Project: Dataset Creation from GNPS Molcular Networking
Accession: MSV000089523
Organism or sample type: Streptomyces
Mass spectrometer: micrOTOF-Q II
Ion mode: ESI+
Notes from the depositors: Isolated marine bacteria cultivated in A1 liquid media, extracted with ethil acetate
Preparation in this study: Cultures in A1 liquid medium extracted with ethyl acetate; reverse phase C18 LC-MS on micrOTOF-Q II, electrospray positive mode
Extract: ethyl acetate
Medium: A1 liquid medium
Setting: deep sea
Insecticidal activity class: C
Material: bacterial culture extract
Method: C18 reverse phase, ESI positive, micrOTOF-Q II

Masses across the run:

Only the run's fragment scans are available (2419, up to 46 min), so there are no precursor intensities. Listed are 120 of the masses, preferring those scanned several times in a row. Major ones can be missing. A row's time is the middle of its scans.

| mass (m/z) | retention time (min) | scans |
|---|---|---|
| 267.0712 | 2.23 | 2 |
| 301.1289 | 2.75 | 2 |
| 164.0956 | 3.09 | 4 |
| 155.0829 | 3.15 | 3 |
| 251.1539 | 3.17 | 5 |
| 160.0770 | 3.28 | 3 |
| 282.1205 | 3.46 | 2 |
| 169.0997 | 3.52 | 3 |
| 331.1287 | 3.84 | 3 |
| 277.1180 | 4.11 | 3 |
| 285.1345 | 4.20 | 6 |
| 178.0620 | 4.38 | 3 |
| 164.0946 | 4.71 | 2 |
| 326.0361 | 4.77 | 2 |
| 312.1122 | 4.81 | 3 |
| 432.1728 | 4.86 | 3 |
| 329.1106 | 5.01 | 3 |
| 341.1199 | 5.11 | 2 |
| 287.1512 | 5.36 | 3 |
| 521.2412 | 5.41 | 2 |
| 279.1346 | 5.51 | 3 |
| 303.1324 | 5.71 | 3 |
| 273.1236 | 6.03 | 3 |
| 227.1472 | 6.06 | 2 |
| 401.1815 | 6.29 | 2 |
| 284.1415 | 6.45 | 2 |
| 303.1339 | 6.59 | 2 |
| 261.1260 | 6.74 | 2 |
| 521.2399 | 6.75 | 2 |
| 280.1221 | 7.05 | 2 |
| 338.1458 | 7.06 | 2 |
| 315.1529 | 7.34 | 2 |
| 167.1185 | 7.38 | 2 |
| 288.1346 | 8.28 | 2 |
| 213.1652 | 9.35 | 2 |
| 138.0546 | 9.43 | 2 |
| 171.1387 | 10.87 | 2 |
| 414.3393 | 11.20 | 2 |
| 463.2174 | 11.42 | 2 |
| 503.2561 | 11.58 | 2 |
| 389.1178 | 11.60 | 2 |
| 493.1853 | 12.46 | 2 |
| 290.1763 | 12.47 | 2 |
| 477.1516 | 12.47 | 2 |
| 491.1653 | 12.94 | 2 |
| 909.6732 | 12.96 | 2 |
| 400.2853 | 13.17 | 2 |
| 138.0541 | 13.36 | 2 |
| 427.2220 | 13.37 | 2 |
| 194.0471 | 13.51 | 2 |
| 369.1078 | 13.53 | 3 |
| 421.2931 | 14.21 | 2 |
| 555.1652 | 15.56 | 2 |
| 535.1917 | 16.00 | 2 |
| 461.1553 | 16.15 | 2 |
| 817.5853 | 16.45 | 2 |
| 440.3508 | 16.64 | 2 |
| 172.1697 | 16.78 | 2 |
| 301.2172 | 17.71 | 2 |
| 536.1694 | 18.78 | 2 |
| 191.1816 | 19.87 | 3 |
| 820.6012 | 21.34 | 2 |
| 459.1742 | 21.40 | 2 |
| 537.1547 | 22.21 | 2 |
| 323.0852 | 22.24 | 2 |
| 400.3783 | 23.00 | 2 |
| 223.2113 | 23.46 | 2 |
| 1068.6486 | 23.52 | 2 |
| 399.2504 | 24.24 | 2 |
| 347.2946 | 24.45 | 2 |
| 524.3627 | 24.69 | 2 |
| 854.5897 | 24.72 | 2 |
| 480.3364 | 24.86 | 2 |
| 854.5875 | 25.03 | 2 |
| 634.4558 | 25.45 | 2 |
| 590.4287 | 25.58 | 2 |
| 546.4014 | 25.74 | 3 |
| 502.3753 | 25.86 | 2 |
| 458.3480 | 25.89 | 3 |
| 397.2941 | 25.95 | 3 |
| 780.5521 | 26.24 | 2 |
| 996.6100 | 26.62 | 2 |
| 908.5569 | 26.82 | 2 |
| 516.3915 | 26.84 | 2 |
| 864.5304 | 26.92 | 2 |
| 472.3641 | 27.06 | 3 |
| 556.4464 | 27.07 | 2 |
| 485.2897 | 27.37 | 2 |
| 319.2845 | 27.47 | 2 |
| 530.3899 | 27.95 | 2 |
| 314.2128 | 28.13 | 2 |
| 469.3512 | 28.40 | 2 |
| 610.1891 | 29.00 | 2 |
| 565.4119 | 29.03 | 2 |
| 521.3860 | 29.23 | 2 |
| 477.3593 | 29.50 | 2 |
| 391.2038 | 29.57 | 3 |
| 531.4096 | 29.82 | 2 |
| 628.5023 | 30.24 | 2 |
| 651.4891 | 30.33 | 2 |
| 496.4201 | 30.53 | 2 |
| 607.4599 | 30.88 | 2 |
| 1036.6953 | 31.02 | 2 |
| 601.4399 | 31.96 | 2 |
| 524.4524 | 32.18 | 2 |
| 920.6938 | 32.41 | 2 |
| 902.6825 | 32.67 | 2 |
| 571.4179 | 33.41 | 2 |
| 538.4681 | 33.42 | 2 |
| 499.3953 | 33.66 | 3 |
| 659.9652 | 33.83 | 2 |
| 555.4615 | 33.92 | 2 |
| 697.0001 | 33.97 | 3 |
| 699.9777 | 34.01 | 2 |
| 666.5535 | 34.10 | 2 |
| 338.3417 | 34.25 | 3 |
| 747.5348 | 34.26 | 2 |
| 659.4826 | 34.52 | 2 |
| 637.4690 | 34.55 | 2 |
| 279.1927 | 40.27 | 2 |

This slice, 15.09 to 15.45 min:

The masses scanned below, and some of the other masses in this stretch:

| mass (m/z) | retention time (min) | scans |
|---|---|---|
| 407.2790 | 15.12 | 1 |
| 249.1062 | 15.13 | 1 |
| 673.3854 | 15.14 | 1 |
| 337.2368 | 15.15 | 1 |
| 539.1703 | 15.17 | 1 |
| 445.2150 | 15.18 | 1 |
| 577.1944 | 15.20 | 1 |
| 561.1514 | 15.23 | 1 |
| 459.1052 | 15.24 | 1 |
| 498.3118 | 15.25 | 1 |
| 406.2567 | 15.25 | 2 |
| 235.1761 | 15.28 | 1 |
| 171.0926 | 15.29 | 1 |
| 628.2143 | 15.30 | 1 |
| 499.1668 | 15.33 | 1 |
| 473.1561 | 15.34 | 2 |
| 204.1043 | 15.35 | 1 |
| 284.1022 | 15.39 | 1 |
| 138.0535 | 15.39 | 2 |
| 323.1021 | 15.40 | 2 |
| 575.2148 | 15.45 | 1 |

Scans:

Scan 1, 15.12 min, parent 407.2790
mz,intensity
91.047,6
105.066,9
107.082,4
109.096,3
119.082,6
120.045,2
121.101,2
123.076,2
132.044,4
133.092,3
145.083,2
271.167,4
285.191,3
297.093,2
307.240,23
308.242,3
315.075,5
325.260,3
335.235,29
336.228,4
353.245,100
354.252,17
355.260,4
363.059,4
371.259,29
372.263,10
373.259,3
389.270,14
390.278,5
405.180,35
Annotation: [M+H]+ of C24H38O5; best candidate, uncertain: 3-alpha-7-beta-12-keto, CC(CCC(=O)O)C1CCC2C3C(O)CC4CC(O)CCC4(C)C3CC(=O)C12C. (p = 0.60). Class: Steroids and steroid derivatives.
Fragment ions: 389.270 = C24H37O4+ (H2O lost) | 371.259 = C24H35O3+ (2 H2O lost) | 353.245 = C24H33O2+ (3 H2O lost) | 335.235 = C24H31O+ | 307.240 = C23H31+
Ranked candidates for C24H38O5 [M+H]+: 0.60 3-alpha-7-beta-12-keto, CC(CCC(=O)O)C1CCC2C3C(O)CC4CC(O)CCC4(C)C3CC(=O)C12C | 0.04 3alpha,12beta-Dihydroxy-11-oxo-5beta-cholan-24-oic Acid, CC(CCC(=O)O)C1CCC2C3CCC4CC(O)CCC4(C)C3C(=O)C(O)C12C | 0.03 3alpha,9alpha-Dihydroxy-11-oxo-5beta-cholan-24-oic Acid, CC(CCC(=O)O)C1CCC2C3CCC4CC(O)CCC4(C)C3(O)C(=O)CC12C | 0.03 CC(CCC(=O)O)C1CCC2C3C(O)C(=O)C4CC(O)CCC4(C)C3CCC12C | 0.30 none of these

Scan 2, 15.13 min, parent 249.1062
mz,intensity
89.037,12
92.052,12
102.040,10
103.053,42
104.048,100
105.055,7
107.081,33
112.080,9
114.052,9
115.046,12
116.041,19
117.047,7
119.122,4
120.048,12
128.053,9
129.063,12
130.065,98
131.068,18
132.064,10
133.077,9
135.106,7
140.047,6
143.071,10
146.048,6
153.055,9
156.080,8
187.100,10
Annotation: Ranked ion formulas (unconfirmed): C13H17N2OS+ 0.66. Top candidate: [M+H]+ of C13H16N2OS. Assuming C13H17N2OS+: assigned ions: 156.080 C11H10N+, 140.047 C10H6N+, 133.077 C8H9N2+, 130.065 C9H8N+, 128.053 C6H10NS+, 120.048 C4H10NOS+, 117.047 C4H9N2S+, 104.048 C7H6N+, 103.053 C8H7+, 92.052 C3H10NS+, 89.037 C7H5+.

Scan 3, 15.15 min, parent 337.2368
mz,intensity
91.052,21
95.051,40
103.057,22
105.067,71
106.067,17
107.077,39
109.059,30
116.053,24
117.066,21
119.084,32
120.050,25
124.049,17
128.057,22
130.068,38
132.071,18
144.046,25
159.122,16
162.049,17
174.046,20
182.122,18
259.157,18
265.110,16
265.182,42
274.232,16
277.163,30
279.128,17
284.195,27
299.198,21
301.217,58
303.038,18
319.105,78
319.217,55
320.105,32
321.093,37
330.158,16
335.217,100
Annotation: Ion formula probably C20H33O4+. Much of the strong signal is not assigned to this ion.

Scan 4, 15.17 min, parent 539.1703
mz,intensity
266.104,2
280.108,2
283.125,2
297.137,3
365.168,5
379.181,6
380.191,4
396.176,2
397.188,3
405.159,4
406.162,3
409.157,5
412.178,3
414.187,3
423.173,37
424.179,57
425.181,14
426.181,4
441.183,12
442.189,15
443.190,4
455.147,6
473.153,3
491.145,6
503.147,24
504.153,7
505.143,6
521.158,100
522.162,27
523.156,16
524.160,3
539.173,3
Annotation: Ranked ion formulas (unconfirmed): C18H32N2NaO15+ 0.71; C24H31N2O10S+ 0.14. Top candidate: [M+Na]+ of C18H32N2O15. Assuming C18H32N2NaO15+: fragment formulas: 521.158 C18H30N2NaO14+, 491.145 C17H28N2NaO13+, 442.189 C17H32NO12+, 405.159 C14H29O13+, 365.168 C16H26N2NaO6+. Mass differences fit H2O to 521.158, 2 H2O to 503.147.

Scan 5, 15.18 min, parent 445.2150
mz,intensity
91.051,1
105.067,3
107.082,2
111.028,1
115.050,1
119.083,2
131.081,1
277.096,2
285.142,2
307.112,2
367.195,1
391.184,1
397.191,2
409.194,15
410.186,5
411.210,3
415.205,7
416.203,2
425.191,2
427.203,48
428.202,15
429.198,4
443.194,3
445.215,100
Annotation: Mass differences fit H2O to 427.203, CH2O to 415.205, 2 H2O to 409.194.

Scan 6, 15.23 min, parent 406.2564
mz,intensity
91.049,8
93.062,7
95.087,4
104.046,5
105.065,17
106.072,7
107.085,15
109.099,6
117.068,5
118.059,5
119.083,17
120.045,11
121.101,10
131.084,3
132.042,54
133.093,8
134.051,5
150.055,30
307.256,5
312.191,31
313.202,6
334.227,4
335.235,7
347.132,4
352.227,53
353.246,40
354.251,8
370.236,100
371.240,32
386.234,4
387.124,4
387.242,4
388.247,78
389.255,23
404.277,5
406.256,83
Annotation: C23H36NO5+; most likely C23H35NO5 as [M+H]+. No structure assigned. (p = 0.71).
Fragment ions: 406.256 = C23H36NO5+ precursor | 388.247 = C23H34NO4+ (H2O lost) | 370.236 = C23H32NO3+ (2 H2O lost) | 352.227 = C23H30NO2+ (3 H2O lost) | 313.202 = C17H29O5+ (C6H7N lost) | 150.055 = C8H8NO2+ | 121.101 = C9H13+ | 120.045 = C7H6NO+ | 117.068 = C9H9+ | 109.099 = C8H13+ | 107.085 = C8H11+ | 95.087 = C7H11+

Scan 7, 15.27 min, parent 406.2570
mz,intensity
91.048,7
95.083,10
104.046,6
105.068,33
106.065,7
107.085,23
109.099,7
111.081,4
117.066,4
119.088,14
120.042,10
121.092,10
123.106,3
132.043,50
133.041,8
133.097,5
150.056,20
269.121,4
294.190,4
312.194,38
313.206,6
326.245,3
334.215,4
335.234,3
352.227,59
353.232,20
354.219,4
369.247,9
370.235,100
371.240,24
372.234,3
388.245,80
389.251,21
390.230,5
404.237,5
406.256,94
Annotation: C23H36NO5+; most likely C23H35NO5 as [M+H]+. No structure assigned. (p = 0.71).
Fragment ions: 406.256 = C23H36NO5+ precursor | 390.230 = C22H32NO5+ (CH4 lost) | 388.245 = C23H34NO4+ (H2O lost) | 370.235 = C23H32NO3+ (2 H2O lost) | 352.227 = C23H30NO2+ (3 H2O lost) | 334.215 = C23H28NO+ | 312.194 = C20H26NO2+ | 150.056 = C8H8NO2+ | 132.043 = C8H6NO+ | 120.042 = C7H6NO+ | 111.081 = C7H11O+ | 109.099 = C8H13+ | 107.085 = C8H11+ | 106.065 = C7H8N+ | 105.068 = C8H9+ | 95.083 = C7H11+

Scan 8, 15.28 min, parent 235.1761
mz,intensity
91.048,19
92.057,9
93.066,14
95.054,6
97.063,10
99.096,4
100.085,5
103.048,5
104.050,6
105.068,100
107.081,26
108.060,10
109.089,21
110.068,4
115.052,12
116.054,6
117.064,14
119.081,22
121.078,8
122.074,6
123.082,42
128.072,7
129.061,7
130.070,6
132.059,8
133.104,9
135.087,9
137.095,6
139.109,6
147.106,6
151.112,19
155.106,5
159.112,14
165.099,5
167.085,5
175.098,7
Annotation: Low-mass fragments fit 117.064 C4H9N2O2+.

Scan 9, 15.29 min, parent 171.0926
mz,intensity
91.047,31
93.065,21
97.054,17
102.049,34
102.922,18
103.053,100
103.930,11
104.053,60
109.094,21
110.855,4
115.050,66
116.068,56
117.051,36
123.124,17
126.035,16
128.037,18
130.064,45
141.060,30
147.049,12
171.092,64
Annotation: Mass differences fit C2H7N to 126.035.

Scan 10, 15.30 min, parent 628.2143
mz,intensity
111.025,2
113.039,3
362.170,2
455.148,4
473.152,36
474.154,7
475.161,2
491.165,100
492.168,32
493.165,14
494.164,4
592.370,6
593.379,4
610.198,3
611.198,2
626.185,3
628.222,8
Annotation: Likely CC(C)N(C(=O)CN1C(=O)C(NC(=O)Nc2cccc(C(=O)O)c2)C(=O)N(c2ccccc2)c2ccccc21)c1ccccc1 or a close isomer (C34H31N5O6, [M+Na]+). (p = 0.82)

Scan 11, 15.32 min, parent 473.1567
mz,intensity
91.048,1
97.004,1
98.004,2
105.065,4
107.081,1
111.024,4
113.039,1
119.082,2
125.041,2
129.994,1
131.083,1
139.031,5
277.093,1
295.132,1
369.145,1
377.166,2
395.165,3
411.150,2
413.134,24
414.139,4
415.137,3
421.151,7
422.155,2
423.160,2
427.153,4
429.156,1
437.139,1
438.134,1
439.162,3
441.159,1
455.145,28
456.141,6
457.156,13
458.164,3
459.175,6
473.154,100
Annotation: Ranked ion formulas (unconfirmed): C24H29N2O4S2+ 0.17. Mass differences fit H2O to 455.145, C2H4O2 to 413.134.

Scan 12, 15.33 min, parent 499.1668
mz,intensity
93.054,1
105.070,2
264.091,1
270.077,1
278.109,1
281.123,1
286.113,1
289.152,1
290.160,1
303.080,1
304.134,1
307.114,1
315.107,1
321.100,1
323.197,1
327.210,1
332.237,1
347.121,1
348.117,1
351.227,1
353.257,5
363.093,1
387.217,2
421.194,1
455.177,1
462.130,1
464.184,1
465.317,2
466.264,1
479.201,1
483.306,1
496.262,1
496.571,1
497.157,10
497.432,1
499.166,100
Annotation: Mass differences fit CO2 to 455.177. Low-mass fragments fit 93.054 C3H9O3+.

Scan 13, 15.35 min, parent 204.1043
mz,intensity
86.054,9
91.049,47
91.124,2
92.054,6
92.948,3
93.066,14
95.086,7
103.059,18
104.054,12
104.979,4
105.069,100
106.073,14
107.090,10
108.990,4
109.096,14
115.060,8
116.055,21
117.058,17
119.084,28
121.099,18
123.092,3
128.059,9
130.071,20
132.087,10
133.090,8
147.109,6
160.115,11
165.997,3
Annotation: Mass differences fit CO2 to 160.115. Low-mass fragments fit 95.086 C7H11+.

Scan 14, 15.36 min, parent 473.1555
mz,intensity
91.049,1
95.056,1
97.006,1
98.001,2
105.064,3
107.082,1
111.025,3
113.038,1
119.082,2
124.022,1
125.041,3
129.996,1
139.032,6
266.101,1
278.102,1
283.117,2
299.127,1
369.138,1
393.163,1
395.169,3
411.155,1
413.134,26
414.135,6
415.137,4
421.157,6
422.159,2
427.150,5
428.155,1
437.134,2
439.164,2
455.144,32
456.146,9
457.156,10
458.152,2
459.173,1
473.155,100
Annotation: Ranked ion formulas (unconfirmed): C27H25N2O4S+ 0.11. Mass differences fit H2O to 455.144, CH2O2 to 427.150, C2H4O2 to 413.134.

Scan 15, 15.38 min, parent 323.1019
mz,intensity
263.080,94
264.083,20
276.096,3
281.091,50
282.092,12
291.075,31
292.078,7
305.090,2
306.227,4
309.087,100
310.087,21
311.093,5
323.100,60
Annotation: [M+H]+ of C18H14N2O4; best candidate, uncertain: COC(=O)c1cc2c([nH]c3ccccc32)c(-c2ccc(CO)o2)n1. (p = 0.60).
Fragment ions: 323.100 = C18H15N2O4+ precursor | 309.087 = C17H13N2O4+ (CH2 lost) | 291.075 = C17H11N2O3+ (CH4O lost) | 281.091 = C16H13N2O3+ (C2H2O lost) | 263.080 = C16H11N2O2+ (C2H4O2 lost)
Ranked candidates for C18H14N2O4 [M+H]+: 0.60 COC(=O)c1cc2c([nH]c3ccccc32)c(-c2ccc(CO)o2)n1 | 0.40 none of these

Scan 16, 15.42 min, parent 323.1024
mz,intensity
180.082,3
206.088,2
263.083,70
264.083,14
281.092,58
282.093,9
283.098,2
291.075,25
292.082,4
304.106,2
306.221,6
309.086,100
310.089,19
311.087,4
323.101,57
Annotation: [M+H]+ of C18H14N2O4; best candidate, uncertain: COC(=O)c1cc2c([nH]c3ccccc32)c(-c2ccc(CO)o2)n1. (p = 0.61).
Fragment ions: 323.101 = C18H15N2O4+ precursor | 309.086 = C17H13N2O4+ (CH2 lost) | 291.075 = C17H11N2O3+ (CH4O lost) | 281.092 = C16H13N2O3+ (C2H2O lost) | 263.083 = C16H11N2O2+ (C2H4O2 lost)
Ranked candidates for C18H14N2O4 [M+H]+: 0.61 COC(=O)c1cc2c([nH]c3ccccc32)c(-c2ccc(CO)o2)n1 | 0.39 none of these

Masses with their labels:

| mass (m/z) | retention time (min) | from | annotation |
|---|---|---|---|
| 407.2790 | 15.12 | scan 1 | tentatively 3-alpha-7-beta-12-keto, C24H38O5 [M+H]+ |
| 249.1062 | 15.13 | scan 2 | unknown |
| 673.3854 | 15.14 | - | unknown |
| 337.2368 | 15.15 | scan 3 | tentatively C20H33O4+ (the spectrum may be mixed) |
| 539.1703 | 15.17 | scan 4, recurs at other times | unknown (perhaps background, or a peak's tail) |
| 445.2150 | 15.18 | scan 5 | unknown |
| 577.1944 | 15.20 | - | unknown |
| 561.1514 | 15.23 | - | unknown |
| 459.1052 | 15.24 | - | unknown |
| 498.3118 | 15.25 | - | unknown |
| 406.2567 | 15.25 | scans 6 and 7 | probably C23H35NO5 [M+H]+ |
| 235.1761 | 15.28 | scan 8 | unknown |
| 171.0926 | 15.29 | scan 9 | unknown |
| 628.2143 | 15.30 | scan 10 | likely CC(C)N(C(=O)CN1C(=O)C(NC(=O)Nc2cccc(C(=O)O)c2)C(=O)N(c2ccccc2)c2ccccc21)c1ccccc1 or an isomer, C34H31N5O6 [M+Na]+ |
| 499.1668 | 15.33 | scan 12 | unknown |
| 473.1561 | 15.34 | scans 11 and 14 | unknown |
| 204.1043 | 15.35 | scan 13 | unknown |
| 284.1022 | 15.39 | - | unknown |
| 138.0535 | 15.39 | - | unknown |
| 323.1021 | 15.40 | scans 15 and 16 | tentatively COC(=O)c1cc2c([nH]c3ccccc32)c(-c2ccc(CO)o2)n1, C18H14N2O4 [M+H]+ |
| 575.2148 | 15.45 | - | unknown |